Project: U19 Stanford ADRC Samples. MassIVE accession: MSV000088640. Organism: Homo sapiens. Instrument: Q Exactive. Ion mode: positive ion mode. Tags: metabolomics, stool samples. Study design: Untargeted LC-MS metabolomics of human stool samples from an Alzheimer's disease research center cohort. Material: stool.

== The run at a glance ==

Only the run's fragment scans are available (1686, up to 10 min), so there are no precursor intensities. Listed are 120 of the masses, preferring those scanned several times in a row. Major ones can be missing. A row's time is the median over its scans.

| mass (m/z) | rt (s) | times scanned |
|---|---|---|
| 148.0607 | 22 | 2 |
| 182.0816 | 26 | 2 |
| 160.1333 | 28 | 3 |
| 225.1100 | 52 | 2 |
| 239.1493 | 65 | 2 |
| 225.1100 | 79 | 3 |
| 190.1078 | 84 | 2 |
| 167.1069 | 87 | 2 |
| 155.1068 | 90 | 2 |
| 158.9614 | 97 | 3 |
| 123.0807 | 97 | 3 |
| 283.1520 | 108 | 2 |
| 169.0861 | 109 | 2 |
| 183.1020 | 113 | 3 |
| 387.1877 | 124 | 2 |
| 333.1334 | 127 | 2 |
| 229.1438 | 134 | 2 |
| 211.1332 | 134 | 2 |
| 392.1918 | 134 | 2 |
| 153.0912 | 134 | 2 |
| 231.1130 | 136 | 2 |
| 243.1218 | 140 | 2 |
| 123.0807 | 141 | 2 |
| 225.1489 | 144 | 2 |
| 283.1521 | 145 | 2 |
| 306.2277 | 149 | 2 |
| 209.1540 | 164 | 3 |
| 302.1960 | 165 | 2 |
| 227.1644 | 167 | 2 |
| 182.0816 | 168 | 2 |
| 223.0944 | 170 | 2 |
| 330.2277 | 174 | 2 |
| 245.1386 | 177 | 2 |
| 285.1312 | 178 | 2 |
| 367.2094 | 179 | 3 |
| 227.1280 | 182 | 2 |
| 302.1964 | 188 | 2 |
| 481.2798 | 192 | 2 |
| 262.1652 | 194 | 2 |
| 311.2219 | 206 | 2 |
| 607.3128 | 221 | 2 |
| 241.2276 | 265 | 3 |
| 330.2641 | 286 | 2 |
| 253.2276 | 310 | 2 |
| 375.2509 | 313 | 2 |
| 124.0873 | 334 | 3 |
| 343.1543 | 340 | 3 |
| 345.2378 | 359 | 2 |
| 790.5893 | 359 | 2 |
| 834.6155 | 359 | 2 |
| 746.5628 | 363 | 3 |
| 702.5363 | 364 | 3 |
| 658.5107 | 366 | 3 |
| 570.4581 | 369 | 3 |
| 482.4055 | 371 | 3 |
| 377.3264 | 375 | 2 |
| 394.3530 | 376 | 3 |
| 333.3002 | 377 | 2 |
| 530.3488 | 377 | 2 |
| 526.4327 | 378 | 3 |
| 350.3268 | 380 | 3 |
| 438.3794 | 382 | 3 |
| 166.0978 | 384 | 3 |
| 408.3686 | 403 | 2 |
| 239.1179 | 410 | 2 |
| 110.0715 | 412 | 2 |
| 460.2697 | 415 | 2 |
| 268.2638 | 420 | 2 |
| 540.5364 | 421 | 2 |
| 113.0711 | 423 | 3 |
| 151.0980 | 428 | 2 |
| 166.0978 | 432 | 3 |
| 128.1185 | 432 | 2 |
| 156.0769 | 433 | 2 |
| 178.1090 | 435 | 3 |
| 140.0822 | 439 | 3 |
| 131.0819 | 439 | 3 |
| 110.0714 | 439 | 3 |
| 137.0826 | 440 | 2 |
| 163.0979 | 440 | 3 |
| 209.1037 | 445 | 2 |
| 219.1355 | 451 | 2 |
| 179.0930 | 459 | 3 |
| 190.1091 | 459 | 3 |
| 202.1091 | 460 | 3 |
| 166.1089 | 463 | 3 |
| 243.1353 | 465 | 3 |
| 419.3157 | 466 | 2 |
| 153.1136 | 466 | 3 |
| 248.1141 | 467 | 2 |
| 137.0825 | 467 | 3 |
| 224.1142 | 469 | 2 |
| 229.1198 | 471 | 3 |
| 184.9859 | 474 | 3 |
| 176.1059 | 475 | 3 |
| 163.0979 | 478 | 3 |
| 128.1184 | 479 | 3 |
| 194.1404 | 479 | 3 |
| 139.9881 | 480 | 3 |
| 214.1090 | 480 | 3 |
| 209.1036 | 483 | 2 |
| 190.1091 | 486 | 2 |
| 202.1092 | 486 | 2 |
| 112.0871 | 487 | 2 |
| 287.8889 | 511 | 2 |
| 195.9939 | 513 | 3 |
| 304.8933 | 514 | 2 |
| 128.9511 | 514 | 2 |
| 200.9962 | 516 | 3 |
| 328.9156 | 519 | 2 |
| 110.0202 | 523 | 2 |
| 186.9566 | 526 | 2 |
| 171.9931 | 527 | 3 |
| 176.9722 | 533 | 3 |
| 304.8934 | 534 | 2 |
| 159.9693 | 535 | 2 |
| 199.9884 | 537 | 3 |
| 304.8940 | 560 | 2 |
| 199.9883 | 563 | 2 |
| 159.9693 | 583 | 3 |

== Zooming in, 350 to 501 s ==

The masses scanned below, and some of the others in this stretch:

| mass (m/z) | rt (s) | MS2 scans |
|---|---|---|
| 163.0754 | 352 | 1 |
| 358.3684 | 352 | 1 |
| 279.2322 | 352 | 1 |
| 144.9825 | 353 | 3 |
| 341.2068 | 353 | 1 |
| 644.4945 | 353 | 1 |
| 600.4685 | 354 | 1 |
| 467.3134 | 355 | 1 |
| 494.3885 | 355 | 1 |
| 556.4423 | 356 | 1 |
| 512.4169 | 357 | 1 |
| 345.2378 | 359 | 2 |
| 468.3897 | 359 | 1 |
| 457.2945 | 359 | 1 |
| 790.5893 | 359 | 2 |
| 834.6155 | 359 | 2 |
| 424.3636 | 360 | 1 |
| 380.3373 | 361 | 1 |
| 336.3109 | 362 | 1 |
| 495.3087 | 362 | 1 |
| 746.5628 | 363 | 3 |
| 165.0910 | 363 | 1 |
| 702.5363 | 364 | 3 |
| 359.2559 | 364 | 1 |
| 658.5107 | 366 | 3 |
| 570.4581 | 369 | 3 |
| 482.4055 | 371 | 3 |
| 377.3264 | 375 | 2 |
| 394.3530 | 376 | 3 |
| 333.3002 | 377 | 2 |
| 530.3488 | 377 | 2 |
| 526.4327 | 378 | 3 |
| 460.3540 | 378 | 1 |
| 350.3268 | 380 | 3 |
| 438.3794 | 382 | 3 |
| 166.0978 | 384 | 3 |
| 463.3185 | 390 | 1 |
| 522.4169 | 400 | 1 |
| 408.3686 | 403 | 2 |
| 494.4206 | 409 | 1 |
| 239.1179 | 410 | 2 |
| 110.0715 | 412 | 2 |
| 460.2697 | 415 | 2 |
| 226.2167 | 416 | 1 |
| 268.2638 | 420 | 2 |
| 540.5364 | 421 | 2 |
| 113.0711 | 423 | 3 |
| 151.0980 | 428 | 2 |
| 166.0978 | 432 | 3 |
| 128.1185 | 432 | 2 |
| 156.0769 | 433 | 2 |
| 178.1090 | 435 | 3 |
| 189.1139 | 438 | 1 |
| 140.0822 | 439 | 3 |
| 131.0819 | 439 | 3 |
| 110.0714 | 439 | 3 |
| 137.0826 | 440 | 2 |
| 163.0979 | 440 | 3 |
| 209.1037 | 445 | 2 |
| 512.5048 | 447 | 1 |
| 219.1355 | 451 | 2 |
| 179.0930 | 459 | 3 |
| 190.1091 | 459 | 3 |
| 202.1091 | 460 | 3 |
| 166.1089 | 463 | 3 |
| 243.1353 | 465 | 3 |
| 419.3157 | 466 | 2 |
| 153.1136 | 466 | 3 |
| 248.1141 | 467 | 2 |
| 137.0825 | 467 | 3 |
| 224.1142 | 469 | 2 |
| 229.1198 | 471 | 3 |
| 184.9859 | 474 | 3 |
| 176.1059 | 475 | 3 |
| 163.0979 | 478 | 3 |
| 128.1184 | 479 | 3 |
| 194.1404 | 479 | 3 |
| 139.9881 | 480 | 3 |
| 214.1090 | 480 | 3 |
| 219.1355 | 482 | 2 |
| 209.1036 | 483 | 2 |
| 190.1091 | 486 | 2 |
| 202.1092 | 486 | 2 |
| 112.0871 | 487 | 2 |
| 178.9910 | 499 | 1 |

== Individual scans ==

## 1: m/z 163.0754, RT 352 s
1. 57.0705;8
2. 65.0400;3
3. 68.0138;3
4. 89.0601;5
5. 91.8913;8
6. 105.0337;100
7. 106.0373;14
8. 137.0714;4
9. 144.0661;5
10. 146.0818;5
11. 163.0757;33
The ion is C10H11O2+. A better scan would help confirm this.
Ranked candidates for C10H10O2 [M+H]+:
- Benzoylacetone, CC(=O)CC(=O)c1ccccc1: 0.37
- Allyl benzoate, C=CCOC(=O)c1ccccc1: 0.09
- something else: 0.54

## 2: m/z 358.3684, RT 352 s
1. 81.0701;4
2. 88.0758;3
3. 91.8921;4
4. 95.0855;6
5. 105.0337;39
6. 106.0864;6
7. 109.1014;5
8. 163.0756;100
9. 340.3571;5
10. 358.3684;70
Fragment formulas: 340.3571 C22H46NO+, 109.1014 C8H13+, 95.0855 C7H11+. The ion is C22H48NO2+.

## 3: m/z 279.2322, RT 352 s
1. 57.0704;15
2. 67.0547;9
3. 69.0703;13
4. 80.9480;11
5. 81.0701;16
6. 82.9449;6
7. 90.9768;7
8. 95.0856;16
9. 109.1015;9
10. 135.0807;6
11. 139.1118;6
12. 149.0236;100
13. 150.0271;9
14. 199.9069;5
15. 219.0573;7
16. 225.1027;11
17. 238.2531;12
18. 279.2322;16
The ion is C18H31O2+. A better scan would help confirm this. Much of the strong signal is not assigned to this ion.

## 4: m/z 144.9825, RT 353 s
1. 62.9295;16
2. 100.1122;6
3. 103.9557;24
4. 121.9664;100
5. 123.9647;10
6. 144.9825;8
Reads as inorganic or metal-containing ion.

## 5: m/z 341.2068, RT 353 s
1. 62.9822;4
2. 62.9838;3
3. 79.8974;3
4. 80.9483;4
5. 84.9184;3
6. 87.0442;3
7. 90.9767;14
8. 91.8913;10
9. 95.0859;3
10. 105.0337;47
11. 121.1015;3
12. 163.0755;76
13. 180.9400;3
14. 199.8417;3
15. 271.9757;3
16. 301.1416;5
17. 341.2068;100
Candidate ion formulas, none certain: C17H29N2O5+, score 0.22. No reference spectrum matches.

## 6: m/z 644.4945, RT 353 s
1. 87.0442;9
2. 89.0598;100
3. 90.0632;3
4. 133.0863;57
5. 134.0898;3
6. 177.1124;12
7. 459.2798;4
Fragment formulas: 177.1124 C8H17O4+, 133.0863 C6H13O3+, 89.0598 C4H9O2+. Likely formula C32H66O11 ([M+NH4]+, ion C32H70NO11+). Class: Organooxygen compounds.
Ranked candidates for C32H66O11 [M+NH4]+:
- CCCCCCCCCCCCOCCOCCOCCOCCOCCOCCOCCOCCOCCOCCO: 0.37
- CC(C)CC(C)CC(CC(C)C)OCCOCCOCCOCCOCCOCCOCCOCCOCCOCCO: 0.06
- CCCCCCCCCCC(C)OCCOCCOCCOCCOCCOCCOCCOCCOCCOCCO (in silico): 0.04
- something else: 0.53

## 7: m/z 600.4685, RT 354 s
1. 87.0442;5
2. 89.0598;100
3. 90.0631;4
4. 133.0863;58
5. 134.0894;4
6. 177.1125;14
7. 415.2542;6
Fragment formulas: 415.2542 C18H39O10+, 177.1125 C8H17O4+, 133.0863 C6H13O3+, 89.0598 C4H9O2+. Likely Polidocanol, CCCCCCCCCCCCOCCOCCOCCOCCOCCOCCOCCOCCOCCO or a close isomer (C30H62O10, [M+NH4]+). Class: Organooxygen compounds.

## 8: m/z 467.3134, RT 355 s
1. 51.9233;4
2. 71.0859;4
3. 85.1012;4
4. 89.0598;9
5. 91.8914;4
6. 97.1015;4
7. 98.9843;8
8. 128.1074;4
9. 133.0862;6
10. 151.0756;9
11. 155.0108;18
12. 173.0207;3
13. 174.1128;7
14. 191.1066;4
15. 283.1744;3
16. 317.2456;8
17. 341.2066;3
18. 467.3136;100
Ion formula probably C28H44NaO4+. A better scan would help confirm this.

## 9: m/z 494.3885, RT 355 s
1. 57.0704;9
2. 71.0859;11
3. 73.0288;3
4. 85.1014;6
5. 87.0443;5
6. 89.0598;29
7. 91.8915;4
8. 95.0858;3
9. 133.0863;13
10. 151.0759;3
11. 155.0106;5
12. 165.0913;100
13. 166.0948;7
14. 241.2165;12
Low-mass fragments fit 133.0863 C6H13O3+, 89.0598 C4H9O2+, 85.1014 C6H13+, 71.0859 C5H11+, 57.0704 C4H9+. No confident formula. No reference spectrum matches.

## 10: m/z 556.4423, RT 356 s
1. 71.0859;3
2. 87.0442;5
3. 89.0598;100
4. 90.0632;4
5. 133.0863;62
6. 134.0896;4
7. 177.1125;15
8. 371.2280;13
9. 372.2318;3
Fragments: 133.0863 C6H13O3+, 89.0598 C4H9O2+. Likely Octaethylene glycol monododecyl ether, CCCCCCCCCCCCOCCOCCOCCOCCOCCOCCOCCOCCO or a close isomer (C28H58O9, [M+NH4]+). Class: Organooxygen compounds.

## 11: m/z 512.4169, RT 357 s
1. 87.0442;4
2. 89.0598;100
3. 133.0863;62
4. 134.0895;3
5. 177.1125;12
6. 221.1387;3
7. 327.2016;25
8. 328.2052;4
Likely formula C26H54O8 ([M+NH4]+, ion C26H58NO8+). Class: Organooxygen compounds.

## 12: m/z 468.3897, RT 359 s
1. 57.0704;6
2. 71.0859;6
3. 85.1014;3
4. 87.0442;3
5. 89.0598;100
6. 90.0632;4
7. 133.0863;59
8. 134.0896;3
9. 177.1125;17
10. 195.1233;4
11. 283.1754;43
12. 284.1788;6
Fragment formulas: 283.1754 C12H27O7+, 71.0859 C5H11+, 57.0704 C4H9+. Likely formula C24H50O7 ([M+NH4]+, ion C24H54NO7+). Class: Organooxygen compounds.
Ranked candidates for C24H50O7 [M+NH4]+:
- Hexaethylene glycol monododecyl ether, CCCCCCCCCCCCOCCOCCOCCOCCOCCOCCO: 0.38
- CCCCCCCCCCC(C)OCCOCCOCCOCCOCCOCCO (in silico): 0.05
- something else: 0.57

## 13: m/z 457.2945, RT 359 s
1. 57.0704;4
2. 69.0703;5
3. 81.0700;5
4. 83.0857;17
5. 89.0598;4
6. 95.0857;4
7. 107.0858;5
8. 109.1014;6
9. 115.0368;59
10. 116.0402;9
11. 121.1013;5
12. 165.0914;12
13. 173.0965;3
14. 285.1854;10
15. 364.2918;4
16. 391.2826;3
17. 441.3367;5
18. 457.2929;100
Ion formula probably C26H42NaO5+. A better scan would help confirm this.

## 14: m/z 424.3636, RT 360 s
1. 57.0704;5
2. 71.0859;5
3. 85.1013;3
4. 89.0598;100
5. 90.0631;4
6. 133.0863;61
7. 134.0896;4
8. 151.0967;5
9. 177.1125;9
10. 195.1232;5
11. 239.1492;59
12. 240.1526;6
Likely Laureth-5, CCCCCCCCCCCCOCCOCCOCCOCCOCCO or a close isomer (C22H46O6, [M+NH4]+). Class: Organooxygen compounds.
Ranked candidates for C22H46O6 [M+NH4]+:
- Laureth-5, CCCCCCCCCCCCOCCOCCOCCOCCOCCO: 0.49
- CCCCCCCCCCC(C)OCCOCCOCCOCCOCCO: 0.17
- CCCCCCCCCC(CC)OCCOCCOCCOCCOCCO: 0.09
- CCCCCCCC(CCCC)OCCOCCOCCOCCOCCO: 0.04
- something else: 0.21

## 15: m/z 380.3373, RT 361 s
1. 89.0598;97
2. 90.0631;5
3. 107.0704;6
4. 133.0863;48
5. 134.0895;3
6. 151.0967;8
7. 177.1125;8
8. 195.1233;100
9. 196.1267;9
[M+NH4]+ of C20H42O5; a weak lead is 3,6,9,12-Tetraoxatetracosan-1-ol, CCCCCCCCCCCCOCCOCCOCCOCCO or something close to it.

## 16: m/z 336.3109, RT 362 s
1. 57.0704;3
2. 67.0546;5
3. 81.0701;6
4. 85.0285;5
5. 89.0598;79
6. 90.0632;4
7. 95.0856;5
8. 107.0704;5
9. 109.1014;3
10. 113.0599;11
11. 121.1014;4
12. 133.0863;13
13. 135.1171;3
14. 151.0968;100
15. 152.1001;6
Assigned ions: 151.0968 C6H15O4+, 113.0599 C6H9O2+, 95.0856 C7H11+, 85.0285 C4H5O2+, 81.0701 C6H9+, 67.0546 C5H7+. Likely Triethylene Glycol Monododecyl Ether, CCCCCCCCCCCCOCCOCCOCCO or a close isomer (C18H38O4, [M+NH4]+).
Ranked candidates for C18H38O4 [M+NH4]+:
- Triethylene Glycol Monododecyl Ether, CCCCCCCCCCCCOCCOCCOCCO: 0.50
- something else: 0.50

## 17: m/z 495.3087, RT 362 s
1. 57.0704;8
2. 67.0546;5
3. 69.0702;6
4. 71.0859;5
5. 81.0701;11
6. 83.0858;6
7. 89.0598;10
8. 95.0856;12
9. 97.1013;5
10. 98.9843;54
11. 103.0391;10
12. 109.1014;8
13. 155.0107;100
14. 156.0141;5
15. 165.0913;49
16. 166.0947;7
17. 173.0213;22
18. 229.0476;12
Fragments: 165.0913 C10H13O2+, 155.0107 C3H8O5P+, 98.9843 H4O4P+. Likely formula C24H47O8P ([M+H]+, ion C24H48O8P+). Class: Glycerophospholipids.

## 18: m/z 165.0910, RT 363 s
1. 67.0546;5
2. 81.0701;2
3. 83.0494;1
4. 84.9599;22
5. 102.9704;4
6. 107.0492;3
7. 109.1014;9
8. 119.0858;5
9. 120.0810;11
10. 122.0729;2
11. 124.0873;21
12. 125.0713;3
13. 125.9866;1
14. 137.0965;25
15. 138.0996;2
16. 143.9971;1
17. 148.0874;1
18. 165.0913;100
Neutral losses: CO to 137.0965, CH2O2 to 119.0858. Low-mass fragments fit 137.0965 C9H13O+, 124.0873 C6H10N3+, 120.0810 C8H10N+, 109.1014 C8H13+, 67.0546 C5H7+. No confident formula. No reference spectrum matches.

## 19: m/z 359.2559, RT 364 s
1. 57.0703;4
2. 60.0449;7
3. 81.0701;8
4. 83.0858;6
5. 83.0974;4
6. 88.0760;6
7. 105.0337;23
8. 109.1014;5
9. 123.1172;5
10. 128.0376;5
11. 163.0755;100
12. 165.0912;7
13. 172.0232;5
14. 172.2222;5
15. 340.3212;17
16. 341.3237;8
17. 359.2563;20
The ion is C21H36NaO3+. This ion alone may not settle the call.

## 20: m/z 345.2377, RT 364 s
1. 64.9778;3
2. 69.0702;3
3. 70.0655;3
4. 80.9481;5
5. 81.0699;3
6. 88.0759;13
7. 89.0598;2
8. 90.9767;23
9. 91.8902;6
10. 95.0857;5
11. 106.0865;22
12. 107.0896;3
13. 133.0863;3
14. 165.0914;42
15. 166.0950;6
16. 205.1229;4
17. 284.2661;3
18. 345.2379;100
Low-mass fragments fit 106.0865 C4H12NO2+, 95.0857 C7H11+, 88.0759 C4H10NO+, 81.0699 C6H9+, 69.0702 C5H9+. No confident formula. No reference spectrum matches.

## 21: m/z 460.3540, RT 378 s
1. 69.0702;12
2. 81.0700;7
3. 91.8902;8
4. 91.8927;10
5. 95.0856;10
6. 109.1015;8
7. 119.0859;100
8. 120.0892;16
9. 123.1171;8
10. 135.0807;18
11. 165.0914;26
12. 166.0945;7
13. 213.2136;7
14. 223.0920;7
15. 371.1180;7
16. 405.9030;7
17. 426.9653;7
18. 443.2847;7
The ion is C27H46N3O3+. A better scan would help confirm this.

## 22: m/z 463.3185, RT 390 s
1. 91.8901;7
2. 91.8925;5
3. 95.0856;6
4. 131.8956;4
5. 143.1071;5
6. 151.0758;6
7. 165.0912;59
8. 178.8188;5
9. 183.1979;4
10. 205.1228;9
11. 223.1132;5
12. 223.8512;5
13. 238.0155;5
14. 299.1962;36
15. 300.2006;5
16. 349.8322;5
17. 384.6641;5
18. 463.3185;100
Low-mass fragments fit 143.1071 C8H15O2+, 95.0856 C7H11+. No confident formula. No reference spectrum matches.

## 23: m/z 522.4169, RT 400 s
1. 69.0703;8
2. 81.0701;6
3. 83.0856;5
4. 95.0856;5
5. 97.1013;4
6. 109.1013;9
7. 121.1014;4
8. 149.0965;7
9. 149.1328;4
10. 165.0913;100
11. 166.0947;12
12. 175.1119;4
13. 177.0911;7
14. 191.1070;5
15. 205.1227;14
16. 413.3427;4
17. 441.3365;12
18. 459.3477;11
Assigned product ions: 205.1227 C13H17O2+, 165.0913 C10H13O2+. Likely formula C31H52O5 ([M+NH4]+, ion C31H56NO5+).

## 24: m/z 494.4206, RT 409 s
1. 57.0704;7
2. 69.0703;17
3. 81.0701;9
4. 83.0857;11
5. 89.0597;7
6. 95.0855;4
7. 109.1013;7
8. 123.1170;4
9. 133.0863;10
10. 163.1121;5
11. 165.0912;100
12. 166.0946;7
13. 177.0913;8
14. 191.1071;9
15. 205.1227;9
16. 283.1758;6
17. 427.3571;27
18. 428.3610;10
Likely formula C30H52O4 ([M+NH4]+, ion C30H56NO4+). Class: Prenol lipids.

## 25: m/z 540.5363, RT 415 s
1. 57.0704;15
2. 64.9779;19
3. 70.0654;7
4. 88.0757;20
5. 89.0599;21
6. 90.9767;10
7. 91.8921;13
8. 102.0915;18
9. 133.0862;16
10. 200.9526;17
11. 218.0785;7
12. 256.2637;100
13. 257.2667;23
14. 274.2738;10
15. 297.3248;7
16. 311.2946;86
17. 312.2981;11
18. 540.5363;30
The ion is C34H70NO3+. Class: Fatty Acyls.

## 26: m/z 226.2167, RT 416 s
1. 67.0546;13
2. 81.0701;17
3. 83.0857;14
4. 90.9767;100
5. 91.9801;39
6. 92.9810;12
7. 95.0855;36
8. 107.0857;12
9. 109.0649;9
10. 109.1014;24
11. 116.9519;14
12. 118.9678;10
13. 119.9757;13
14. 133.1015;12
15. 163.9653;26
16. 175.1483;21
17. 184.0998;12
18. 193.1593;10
Ion formula probably C14H28NO+. The call may need more than this one scan. Much of the strong signal is not assigned to this ion.

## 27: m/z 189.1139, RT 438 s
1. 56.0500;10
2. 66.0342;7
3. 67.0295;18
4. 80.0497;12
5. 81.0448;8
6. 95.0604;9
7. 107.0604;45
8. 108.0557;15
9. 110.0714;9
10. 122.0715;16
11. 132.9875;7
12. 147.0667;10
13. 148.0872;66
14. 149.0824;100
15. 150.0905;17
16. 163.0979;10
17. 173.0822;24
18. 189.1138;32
Assigned ions: 173.0822 C9H9N4+, 149.0824 C7H9N4+, 148.0872 C8H10N3+, 107.0604 C6H7N2+. Ion formula probably C10H13N4+.

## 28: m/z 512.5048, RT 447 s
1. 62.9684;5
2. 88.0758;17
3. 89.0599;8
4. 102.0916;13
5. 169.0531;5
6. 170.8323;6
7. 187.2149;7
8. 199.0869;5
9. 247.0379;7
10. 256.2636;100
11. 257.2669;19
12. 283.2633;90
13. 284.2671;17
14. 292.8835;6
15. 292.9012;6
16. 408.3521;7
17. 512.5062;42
The ion is C32H66NO3+.

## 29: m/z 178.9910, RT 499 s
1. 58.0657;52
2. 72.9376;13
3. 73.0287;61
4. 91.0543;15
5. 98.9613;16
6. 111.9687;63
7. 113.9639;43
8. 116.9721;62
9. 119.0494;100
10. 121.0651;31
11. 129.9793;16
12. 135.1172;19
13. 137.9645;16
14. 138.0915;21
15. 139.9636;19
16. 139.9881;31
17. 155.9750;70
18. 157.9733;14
Reads as inorganic or metal-containing ion.

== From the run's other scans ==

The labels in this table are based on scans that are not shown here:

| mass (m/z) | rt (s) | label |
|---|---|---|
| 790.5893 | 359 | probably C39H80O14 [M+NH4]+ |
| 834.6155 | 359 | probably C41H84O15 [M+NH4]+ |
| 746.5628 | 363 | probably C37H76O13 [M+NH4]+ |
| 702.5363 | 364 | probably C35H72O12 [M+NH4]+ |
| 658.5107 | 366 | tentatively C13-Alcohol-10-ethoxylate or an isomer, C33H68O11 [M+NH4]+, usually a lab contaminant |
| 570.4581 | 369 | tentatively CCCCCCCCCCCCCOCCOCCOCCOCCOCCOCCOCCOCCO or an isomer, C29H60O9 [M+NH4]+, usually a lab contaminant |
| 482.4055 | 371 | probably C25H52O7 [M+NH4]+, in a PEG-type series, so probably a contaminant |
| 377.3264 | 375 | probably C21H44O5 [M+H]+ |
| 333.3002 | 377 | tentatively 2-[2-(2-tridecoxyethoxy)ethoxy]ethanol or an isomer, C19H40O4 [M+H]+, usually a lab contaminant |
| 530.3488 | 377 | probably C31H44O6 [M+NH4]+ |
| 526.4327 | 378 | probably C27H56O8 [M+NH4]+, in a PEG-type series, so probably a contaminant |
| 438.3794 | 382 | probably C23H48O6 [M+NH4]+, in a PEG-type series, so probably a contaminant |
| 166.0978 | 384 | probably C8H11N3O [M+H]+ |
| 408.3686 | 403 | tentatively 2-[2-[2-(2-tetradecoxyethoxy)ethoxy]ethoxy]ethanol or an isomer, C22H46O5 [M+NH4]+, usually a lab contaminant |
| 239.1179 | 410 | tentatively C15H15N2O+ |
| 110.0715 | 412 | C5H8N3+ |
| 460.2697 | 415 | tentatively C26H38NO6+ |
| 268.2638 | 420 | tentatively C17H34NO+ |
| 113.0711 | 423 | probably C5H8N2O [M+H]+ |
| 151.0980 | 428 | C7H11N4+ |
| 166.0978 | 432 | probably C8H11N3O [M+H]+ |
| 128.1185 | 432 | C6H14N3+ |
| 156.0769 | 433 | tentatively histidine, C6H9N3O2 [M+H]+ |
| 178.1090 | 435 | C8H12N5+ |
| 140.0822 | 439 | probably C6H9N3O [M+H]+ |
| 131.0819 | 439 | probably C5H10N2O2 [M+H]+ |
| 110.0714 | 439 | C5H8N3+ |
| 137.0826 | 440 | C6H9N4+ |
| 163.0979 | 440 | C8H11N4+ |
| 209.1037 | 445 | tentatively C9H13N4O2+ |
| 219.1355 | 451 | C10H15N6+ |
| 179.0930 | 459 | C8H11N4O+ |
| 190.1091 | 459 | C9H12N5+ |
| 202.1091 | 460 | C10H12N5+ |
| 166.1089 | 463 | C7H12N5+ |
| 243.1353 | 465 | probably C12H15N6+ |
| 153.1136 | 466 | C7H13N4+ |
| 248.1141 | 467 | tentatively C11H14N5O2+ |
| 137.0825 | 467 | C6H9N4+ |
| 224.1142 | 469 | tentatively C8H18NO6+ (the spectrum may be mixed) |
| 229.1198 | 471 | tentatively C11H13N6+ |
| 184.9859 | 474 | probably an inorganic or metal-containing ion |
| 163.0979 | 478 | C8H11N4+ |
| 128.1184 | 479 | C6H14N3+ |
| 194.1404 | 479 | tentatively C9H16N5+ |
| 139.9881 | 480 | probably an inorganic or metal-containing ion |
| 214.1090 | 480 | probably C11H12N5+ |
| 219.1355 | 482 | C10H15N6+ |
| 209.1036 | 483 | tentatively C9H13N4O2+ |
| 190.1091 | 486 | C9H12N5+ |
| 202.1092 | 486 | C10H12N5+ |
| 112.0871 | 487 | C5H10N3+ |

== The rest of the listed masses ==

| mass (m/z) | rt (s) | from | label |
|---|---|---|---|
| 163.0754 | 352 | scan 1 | probably C10H11O2+ |
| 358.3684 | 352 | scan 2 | probably C22H48NO2+ |
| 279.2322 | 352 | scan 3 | probably C18H31O2+ (the spectrum may be mixed) |
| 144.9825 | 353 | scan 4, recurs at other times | probably an inorganic or metal-containing ion (perhaps background, or a peak's tail) |
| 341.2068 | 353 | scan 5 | not assigned |
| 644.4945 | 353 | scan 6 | probably C32H66O11 [M+NH4]+, in a PEG-type series, so probably a contaminant |
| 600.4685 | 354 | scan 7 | likely Polidocanol or an isomer, C30H62O10 [M+NH4]+, usually a lab contaminant |
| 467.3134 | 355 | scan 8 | tentatively C28H44NaO4+ |
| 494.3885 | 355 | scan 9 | not assigned |
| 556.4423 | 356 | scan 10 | likely Octaethylene glycol monododecyl ether or an isomer, C28H58O9 [M+NH4]+, usually a lab contaminant |
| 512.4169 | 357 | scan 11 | probably C26H54O8 [M+NH4]+, in a PEG-type series, so probably a contaminant |
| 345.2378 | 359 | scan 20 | not assigned |
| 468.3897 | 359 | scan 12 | probably C24H50O7 [M+NH4]+, in a PEG-type series, so probably a contaminant |
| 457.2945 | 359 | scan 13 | tentatively C26H42NaO5+ |
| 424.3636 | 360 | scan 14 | likely Laureth-5 or an isomer, C22H46O6 [M+NH4]+, usually a lab contaminant |
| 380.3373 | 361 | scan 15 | tentatively 3,6,9,12-Tetraoxatetracosan-1-ol or an isomer, C20H42O5 [M+NH4]+, usually a lab contaminant |
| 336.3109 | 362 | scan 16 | likely Triethylene Glycol Monododecyl Ether or an isomer, C18H38O4 [M+NH4]+, usually a lab contaminant |
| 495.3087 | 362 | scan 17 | probably C24H47O8P [M+H]+ |
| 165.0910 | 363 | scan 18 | not assigned |
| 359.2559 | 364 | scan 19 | probably C21H36NaO3+ |
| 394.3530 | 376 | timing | probably [M+NH4]+ of the molecule that gives 377.3264 (C21H44O5) |
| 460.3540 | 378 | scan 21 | probably C27H46N3O3+ |
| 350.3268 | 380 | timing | probably [M+NH4]+ of the molecule that gives 333.3002 (tentatively 2-[2-(2-tridecoxyethoxy)ethoxy]ethanol or an isomer), usually a lab contaminant |
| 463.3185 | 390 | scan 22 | not assigned |
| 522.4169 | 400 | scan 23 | probably C31H52O5 [M+NH4]+ |
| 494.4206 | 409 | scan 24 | probably C30H52O4 [M+NH4]+ |
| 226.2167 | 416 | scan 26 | tentatively C14H28NO+ (the spectrum may be mixed) |
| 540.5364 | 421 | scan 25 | C34H70NO3+ |
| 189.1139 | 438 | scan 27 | tentatively C10H13N4+ |
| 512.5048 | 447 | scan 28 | C32H66NO3+ |
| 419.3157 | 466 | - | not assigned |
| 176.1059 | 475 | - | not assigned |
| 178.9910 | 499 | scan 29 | probably an inorganic or metal-containing ion |

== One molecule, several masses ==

- At 375 s, 2 masses probably come from one molecule, C21H44O5: 377.3264 [M+H]+ and 394.3530 [M+NH4]+.
- At 377 s, 2 masses probably come from one molecule, tentatively 2-[2-(2-tridecoxyethoxy)ethoxy]ethanol or an isomer (C19H40O4), usually a lab contaminant: 333.3002 [M+H]+ and 350.3268 [M+NH4]+.